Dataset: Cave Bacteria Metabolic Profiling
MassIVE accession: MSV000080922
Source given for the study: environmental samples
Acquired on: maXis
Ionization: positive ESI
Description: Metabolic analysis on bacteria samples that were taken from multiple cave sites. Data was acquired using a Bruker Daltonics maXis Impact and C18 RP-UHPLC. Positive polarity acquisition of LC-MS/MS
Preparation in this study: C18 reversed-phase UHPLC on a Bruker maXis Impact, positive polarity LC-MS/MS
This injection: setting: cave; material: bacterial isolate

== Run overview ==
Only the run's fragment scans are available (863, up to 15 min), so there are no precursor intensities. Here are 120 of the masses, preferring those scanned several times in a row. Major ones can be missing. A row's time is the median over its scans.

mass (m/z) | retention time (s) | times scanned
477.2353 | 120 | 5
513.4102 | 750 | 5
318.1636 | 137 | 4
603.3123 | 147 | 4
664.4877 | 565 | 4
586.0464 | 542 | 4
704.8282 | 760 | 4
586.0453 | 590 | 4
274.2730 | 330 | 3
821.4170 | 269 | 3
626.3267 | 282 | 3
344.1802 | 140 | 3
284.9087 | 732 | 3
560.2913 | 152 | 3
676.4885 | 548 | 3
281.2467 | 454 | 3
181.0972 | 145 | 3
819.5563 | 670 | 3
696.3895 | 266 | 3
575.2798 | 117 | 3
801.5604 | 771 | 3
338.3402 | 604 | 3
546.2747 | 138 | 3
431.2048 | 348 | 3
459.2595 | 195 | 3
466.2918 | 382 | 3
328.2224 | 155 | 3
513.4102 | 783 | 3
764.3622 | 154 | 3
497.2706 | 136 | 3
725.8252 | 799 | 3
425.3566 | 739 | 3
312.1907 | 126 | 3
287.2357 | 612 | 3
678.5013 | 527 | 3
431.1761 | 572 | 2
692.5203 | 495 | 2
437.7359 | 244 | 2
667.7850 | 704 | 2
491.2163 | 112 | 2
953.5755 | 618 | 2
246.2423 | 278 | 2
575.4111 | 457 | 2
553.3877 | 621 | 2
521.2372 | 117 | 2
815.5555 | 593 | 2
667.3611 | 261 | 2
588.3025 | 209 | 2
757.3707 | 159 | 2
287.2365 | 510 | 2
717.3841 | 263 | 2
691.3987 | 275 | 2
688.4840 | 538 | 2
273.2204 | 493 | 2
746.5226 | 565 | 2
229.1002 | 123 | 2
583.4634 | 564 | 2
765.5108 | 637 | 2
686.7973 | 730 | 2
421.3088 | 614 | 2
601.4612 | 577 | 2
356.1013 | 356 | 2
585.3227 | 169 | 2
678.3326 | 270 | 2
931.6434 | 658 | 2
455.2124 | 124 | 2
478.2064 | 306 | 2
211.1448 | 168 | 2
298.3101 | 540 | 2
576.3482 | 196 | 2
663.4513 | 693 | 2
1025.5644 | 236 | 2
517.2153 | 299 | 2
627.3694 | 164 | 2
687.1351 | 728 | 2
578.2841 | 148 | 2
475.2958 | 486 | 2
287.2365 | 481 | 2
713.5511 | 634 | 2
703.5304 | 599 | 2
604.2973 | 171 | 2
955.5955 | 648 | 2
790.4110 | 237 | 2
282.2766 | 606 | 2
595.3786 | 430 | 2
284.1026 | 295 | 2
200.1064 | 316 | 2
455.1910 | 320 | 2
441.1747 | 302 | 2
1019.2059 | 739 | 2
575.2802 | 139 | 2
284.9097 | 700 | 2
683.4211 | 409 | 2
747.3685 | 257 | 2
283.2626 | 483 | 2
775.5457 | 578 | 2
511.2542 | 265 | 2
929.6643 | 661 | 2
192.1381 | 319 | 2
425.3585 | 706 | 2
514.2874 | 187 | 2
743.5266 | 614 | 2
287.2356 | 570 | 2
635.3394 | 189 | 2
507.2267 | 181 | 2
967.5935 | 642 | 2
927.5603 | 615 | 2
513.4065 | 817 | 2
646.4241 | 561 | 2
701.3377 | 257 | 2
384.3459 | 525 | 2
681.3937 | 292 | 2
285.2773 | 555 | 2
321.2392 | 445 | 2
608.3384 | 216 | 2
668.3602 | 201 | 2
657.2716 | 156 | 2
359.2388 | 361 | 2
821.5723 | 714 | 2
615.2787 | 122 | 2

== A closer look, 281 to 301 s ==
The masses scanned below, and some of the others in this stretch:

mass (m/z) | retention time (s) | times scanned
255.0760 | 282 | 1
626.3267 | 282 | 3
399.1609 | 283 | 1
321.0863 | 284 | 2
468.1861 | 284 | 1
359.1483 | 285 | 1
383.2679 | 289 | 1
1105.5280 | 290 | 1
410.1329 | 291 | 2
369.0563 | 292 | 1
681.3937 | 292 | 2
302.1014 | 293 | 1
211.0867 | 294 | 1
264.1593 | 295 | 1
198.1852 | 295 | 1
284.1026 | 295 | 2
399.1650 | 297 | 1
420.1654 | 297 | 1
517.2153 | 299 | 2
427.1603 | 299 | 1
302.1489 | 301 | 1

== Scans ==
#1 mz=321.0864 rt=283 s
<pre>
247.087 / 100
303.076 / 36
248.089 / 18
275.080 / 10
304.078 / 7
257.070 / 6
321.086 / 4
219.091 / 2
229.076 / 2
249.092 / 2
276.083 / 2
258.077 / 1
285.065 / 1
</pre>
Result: Ion C18H13N2O4+, likely [M+H]+ of C18H12N2O4; structure open. Estimated probability 0.73.
Peak assignments:
- 247.087 C16H11N2O+ loss of C2H2O3
- 257.070 C17H9N2O+ loss of CH2O2 + H2O
- 275.080 C17H11N2O2+ loss of CH2O2
- 303.076 C18H11N2O3+ loss of H2O
- 321.086 C18H13N2O4+ (precursor)

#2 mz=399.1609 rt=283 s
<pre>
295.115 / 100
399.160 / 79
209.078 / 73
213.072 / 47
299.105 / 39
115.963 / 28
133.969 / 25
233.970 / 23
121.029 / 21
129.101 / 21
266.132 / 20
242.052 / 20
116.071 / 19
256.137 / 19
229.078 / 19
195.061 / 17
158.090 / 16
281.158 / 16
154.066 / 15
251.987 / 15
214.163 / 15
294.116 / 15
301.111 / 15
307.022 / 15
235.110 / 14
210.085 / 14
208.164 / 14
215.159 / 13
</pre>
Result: By mass alone: 116.071 C5H10NO2+. No formula scored well. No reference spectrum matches.

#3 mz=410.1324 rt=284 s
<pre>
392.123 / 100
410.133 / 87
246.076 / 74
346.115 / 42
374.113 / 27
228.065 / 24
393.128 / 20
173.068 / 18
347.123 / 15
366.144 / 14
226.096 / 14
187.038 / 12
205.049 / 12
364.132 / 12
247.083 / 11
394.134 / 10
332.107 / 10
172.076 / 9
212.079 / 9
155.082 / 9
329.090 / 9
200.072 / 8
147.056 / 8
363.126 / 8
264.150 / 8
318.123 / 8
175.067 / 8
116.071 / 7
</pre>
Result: Precursor loses H2O to 392.123, 2 H2O to 374.113, CO2 to 366.144, CH2O2 + H2O to 346.115. Tentative formulas, best first: C14H25N3O9P+, score 0.55; C21H20N3O6+, score 0.12; C19H21N3NaO6+, score 0.09. If right, neutral C14H24N3O9P, [M+H]+. Under C14H25N3O9P+: assigned ions: 392.123 C14H23N3O8P+, 374.113 C14H21N3O7P+, 366.144 C13H25N3O7P+, 318.123 C12H21N3O5P+, 264.150 C10H23N3O3P+, 200.072 C12H10NO2+, 173.068 C3H14N2O4P+, 172.076 C11H10NO+, 116.071 C5H10NO2+. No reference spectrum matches.

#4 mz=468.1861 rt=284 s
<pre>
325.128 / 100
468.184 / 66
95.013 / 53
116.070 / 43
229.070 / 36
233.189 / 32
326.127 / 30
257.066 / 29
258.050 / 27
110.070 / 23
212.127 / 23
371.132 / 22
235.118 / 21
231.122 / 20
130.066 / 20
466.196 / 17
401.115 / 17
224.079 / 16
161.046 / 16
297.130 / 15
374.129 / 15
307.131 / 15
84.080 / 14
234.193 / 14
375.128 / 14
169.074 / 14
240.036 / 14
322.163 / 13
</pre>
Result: By mass alone: 116.070 C5H10NO2+, 84.080 C5H10N+. No formula scored well. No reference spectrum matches.

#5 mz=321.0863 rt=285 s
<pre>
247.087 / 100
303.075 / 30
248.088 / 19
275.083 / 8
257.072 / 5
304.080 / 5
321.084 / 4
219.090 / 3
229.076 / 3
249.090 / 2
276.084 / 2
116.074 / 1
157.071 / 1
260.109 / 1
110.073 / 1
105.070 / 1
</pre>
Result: Ion C18H13N2O4+, likely [M+H]+ of C18H12N2O4; structure open. Estimated probability 0.73.
Peak assignments:
- 247.087 C16H11N2O+ loss of C2H2O3
- 257.072 C17H9N2O+ loss of CH2O2 + H2O
- 275.083 C17H11N2O2+ loss of CH2O2
- 303.075 C18H11N2O3+ loss of H2O
- 321.084 C18H13N2O4+ (precursor)

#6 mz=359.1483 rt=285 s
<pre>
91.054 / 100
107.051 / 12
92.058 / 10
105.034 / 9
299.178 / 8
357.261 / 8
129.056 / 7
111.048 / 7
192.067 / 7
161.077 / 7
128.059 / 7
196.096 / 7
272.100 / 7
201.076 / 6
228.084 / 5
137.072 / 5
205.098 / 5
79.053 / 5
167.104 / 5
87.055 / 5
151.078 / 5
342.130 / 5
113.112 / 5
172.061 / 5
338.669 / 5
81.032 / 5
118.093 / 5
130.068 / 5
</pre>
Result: Ion C20H23O6+, likely [M+H]+ of C20H22O6; structure open. A better scan would help confirm this. Estimated probability 0.88.
Structure candidates for C20H22O6 [M+H]+, most likely first:
- OCC1OC(c2ccccc2)OC2C(CO)OC(c3ccccc3)OC12 0.29
- OCC(O)C1OC(c2ccccc2)OC2COC(c3ccccc3)OC21 0.22
- OC1C(OCc2ccccc2)OC2COC(c3ccccc3)OC2C1O 0.03
- something else 0.46
Peak assignments:
- 79.053 C6H7+
- 81.032 C5H5O+
- 91.054 C7H7+
- 105.034 C7H5O+
- 129.056 C6H9O3+
- 201.076 C9H13O5+ loss of C11H10O

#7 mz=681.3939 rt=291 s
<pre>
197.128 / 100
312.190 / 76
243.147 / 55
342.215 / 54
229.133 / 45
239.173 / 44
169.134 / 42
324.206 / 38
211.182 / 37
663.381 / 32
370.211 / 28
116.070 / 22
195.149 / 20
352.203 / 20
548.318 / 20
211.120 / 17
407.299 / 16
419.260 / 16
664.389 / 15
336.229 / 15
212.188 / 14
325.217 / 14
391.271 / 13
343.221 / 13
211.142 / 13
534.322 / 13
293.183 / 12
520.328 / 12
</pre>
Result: Precursor loses H2O to 663.381. By mass alone: 116.070 C5H10NO2+. No formula scored well. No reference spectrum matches.

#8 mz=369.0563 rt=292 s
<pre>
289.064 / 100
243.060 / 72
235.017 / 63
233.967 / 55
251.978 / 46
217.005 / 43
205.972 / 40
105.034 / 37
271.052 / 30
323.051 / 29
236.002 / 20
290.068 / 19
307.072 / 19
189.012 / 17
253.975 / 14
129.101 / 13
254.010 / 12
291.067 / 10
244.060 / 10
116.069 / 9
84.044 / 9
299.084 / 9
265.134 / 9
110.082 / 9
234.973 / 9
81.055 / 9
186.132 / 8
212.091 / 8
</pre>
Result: Precursor loses CH2O2 to 323.051. By mass alone: 116.069 C5H10NO2+. Tentative formulas, best first: C15H17N2O5S2+, score 0.32. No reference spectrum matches.

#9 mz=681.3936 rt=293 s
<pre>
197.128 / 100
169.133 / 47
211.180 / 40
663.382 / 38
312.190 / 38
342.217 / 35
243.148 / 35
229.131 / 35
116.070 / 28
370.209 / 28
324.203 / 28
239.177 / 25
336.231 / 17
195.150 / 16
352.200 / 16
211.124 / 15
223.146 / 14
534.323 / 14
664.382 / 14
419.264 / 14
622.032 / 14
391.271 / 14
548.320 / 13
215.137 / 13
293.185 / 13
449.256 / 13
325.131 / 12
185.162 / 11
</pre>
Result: Precursor loses H2O to 663.382. By mass alone: 116.070 C5H10NO2+. Tentative formulas, best first: C35H57N2O11+, score 0.09. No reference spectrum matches.

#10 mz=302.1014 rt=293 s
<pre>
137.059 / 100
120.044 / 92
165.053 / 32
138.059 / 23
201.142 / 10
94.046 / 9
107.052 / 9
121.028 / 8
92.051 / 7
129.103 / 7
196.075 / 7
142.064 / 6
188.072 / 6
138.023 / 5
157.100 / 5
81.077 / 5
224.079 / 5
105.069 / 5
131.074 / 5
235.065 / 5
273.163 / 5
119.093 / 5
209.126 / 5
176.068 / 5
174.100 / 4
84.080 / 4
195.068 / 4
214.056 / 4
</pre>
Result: Ion C16H16NO5+, likely [M+H]+ of C16H15NO5; structure open. Estimated probability 0.81.
Structure candidates for C16H15NO5 [M+H]+, most likely first:
- 2-[2-(3,5-dihydroxyphenyl)propanoylamino]benzoic acid, CC(C(=O)Nc1ccccc1C(=O)O)c1cc(O)cc(O)c1 0.08
- COc1ccc(OCC(=O)Nc2ccc(C(=O)O)cc2)cc1 0.05
- something else 0.87
Peak assignments:
- 84.080 C5H10N+
- 92.051 C6H6N+
- 105.069 C8H9+ loss of C8H7NO5
- 120.044 C7H6NO+ loss of C9H10O4
- 121.028 C7H5O2+ loss of C9H11NO3
- 137.059 C8H9O2+ loss of C8H7NO3
- 142.064 C10H8N+ loss of C6H8O5
- 157.100 C12H13+ loss of C4H3NO5
- 165.053 C9H9O3+ loss of C7H7NO2
- 188.072 C11H10NO2+ loss of C5H6O3
- 196.075 C13H10NO+ loss of C3H6O4

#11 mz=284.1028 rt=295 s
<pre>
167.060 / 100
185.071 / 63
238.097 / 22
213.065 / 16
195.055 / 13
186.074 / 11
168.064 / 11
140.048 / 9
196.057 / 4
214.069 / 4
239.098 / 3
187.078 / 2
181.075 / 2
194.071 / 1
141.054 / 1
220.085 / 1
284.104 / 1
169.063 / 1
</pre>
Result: Tentatively 2-(9H-pyrido[3,4-b]indole-3-carbonylamino)propanoic acid, CC(NC(=O)c1cc2c(cn1)[nH]c1ccccc12)C(=O)O (C15H13N3O3, [M+H]+). Estimated probability 0.51. Likely class: Indoles and derivatives.
Structure candidates for C15H13N3O3 [M+H]+, most likely first:
- 2-(9H-pyrido[3,4-b]indole-3-carbonylamino)propanoic acid, CC(NC(=O)c1cc2c(cn1)[nH]c1ccccc12)C(=O)O 0.51
- CC(NC(=O)c1nccc2c1[nH]c1ccccc12)C(=O)O (in silico) 0.08
- something else 0.41
Peak assignments:
- 140.048 C10H6N+ loss of C5H8N2O3
- 167.060 C11H7N2+ loss of C4H7NO3
- 185.071 C11H9N2O+ loss of C4H5NO2
- 195.055 C12H7N2O+ loss of C3H7NO2
- 213.065 C12H9N2O2+ loss of C3H5NO
- 238.097 C14H12N3O+ loss of CH2O2
- 284.104 C15H14N3O3+ (precursor)

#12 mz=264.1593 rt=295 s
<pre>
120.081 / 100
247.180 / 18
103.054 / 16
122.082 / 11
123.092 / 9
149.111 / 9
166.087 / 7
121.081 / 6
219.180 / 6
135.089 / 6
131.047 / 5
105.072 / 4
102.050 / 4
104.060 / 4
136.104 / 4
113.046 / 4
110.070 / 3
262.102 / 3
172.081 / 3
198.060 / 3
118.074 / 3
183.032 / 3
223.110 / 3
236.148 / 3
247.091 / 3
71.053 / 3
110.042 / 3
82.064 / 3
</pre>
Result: Ion C15H22NO3+, likely [M+H]+ of C15H21NO3; structure open. Estimated probability 0.98. Likely class: Carboxylic acids and derivatives.
Structure candidates for C15H21NO3 [M+H]+, most likely first:
- Phe-C6:0, CCCCCC(=O)NC(Cc1ccccc1)C(=O)O 0.12
- 2-(4-methylpentanoylamino)-3-phenylpropanoic acid, CC(C)CCC(=O)NC(Cc1ccccc1)C(=O)O 0.11
- something else 0.77
Peak assignments:
- 103.054 C8H7+ loss of C7H15NO3
- 120.081 C8H10N+ loss of C7H12O3
- 122.082 C4H12NO3+ loss of C11H10
- 131.047 C9H7O+ loss of C6H15NO2
- 166.087 C9H12NO2+ loss of C6H10O

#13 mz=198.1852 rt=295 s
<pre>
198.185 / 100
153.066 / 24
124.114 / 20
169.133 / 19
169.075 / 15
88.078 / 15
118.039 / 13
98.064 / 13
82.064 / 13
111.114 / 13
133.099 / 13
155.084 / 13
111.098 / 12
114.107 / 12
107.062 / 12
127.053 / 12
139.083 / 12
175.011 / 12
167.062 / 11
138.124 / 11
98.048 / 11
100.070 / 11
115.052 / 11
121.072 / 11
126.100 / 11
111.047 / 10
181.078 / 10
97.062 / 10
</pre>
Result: Ion formula probably C12H24NO+. A better scan would help confirm this. Some main peaks are unassigned, so the spectrum may be mixed.

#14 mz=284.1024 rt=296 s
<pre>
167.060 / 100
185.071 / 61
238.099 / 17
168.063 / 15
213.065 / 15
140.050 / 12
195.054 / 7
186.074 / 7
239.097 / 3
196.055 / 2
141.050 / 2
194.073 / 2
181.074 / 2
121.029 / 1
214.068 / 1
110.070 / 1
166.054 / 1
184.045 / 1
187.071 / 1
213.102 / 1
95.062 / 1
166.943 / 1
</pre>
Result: Tentatively 2-(9H-pyrido[3,4-b]indole-3-carbonylamino)propanoic acid, CC(NC(=O)c1cc2c(cn1)[nH]c1ccccc12)C(=O)O (C15H13N3O3, [M+H]+). Estimated probability 0.51. Likely class: Indoles and derivatives.
Structure candidates for C15H13N3O3 [M+H]+, most likely first:
- 2-(9H-pyrido[3,4-b]indole-3-carbonylamino)propanoic acid, CC(NC(=O)c1cc2c(cn1)[nH]c1ccccc12)C(=O)O 0.51
- CC(NC(=O)c1nccc2c1[nH]c1ccccc12)C(=O)O (in silico) 0.08
- something else 0.41
Peak assignments:
- 140.050 C10H6N+ loss of C5H8N2O3
- 167.060 C11H7N2+ loss of C4H7NO3
- 185.071 C11H9N2O+ loss of C4H5NO2
- 195.054 C12H7N2O+ loss of C3H7NO2
- 213.065 C12H9N2O2+ loss of C3H5NO
- 238.099 C14H12N3O+ loss of CH2O2

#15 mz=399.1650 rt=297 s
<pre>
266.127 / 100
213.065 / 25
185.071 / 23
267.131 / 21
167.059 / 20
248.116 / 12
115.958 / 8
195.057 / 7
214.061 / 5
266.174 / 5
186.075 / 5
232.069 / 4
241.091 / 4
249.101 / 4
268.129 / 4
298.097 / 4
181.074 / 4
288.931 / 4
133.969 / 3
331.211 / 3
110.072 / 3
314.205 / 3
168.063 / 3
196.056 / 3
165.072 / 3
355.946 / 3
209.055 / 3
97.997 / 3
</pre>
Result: Ion C20H23N4O5+, likely [M+H]+ of C20H22N4O5; structure open. A better scan would help confirm this. Estimated probability 0.92.
Structure candidates for C20H22N4O5 [M+H]+, most likely first:
- CC(C)C(NC(=O)c1cc2c(cn1)[nH]c1ccccc12)C(=O)NC(CO)C(=O)O (in silico) 0.18
- something else 0.82
Peak assignments:
- 167.059 C11H7N2+
- 185.071 C11H9N2O+
- 195.057 C12H7N2O+
- 213.065 C12H9N2O2+ loss of C8H14N2O3
- 214.061 C11H8N3O2+ loss of C9H15NO3
- 232.069 C11H10N3O3+ loss of C9H13NO2
- 241.091 C9H13N4O4+ loss of C11H10O
- 266.127 C16H16N3O+ loss of C4H7NO4

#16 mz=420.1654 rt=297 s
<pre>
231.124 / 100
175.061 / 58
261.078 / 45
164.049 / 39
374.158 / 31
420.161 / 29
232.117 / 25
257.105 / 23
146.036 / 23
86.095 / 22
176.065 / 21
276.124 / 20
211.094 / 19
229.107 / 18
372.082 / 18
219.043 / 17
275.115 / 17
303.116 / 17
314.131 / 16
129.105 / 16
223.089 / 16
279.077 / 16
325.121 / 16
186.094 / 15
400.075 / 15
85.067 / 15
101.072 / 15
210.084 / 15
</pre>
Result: Ion C22H22N5O4+, likely [M+H]+ of C22H21N5O4; structure open. A better scan would help confirm this. Estimated probability 0.75.
Peak assignments:
- 86.095 C5H12N+
- 101.072 C4H9N2O+
- 146.036 C7H4N3O+
- 175.061 C8H7N4O+
- 223.089 C14H11N2O+ loss of C8H11N3O3
- 229.107 C12H13N4O+ loss of C10H9NO3
- 231.124 C12H15N4O+ loss of C10H7NO3
- 261.078 C15H9N4O+ loss of C7H13NO3
- 279.077 C16H11N2O3+ loss of C6H11N3O
- 303.116 C19H15N2O2+ loss of C3H7N3O2
- 314.131 C20H16N3O+ loss of C2H6N2O3
- 325.121 C18H17N2O4+ loss of C4H5N3
- 374.158 C21H20N5O2+ loss of CH2O2

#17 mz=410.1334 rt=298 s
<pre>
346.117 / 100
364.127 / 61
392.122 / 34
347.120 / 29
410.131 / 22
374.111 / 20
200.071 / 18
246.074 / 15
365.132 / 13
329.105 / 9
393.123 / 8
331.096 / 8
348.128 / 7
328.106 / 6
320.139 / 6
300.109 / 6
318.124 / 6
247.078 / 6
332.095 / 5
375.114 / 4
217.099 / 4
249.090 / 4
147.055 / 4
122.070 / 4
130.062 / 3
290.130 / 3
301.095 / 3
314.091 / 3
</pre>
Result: Precursor loses H2O to 392.122, 2 H2O to 374.111, CH2O2 to 364.127, CH2O2 + H2O to 346.117. Tentative formulas, best first: C19H19F3N3O4+, score 0.79; C14H25N3O9P+, score 0.14. If right, neutral C19H18F3N3O4, [M+H]+. Under C19H19F3N3O4+: fragments: 392.122 C19H17F3N3O3+, 374.111 C19H15F3N3O2+, 364.127 C18H17F3N3O2+. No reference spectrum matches.

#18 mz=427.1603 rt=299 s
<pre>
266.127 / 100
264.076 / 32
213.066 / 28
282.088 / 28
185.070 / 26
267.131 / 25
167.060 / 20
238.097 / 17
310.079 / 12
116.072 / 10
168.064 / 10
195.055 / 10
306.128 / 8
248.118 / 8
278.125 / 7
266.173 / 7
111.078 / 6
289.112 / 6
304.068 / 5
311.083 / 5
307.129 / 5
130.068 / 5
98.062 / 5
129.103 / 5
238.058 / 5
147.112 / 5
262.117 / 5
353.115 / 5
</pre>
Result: By mass alone: 116.072 C5H10NO2+, 98.062 C5H8NO+. Tentative formulas, best first: C21H23N4O6+, score 0.16. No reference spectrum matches.

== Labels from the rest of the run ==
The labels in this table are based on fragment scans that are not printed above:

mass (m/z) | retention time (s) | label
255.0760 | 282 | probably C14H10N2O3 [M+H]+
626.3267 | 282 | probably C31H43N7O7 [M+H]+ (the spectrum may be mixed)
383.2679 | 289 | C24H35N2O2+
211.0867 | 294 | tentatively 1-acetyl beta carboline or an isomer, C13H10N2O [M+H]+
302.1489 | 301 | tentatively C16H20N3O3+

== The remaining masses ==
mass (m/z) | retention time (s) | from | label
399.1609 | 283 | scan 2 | unlabelled
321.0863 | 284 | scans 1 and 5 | probably C18H12N2O4 [M+H]+
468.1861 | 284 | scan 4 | unlabelled
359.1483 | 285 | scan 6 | probably C20H22O6 [M+H]+
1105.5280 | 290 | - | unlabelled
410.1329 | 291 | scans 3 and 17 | unlabelled
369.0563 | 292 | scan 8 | unlabelled
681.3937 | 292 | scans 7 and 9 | unlabelled
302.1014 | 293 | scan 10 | probably C16H15NO5 [M+H]+
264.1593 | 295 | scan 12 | probably C15H21NO3 [M+H]+
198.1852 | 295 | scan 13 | tentatively C12H24NO+ (the spectrum may be mixed)
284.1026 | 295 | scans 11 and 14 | tentatively 2-(9H-pyrido[3,4-b]indole-3-carbonylamino)propanoic acid, C15H13N3O3 [M+H]+
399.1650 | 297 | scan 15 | probably C20H22N4O5 [M+H]+
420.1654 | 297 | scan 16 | probably C22H21N5O4 [M+H]+
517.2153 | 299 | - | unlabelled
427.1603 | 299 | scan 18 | unlabelled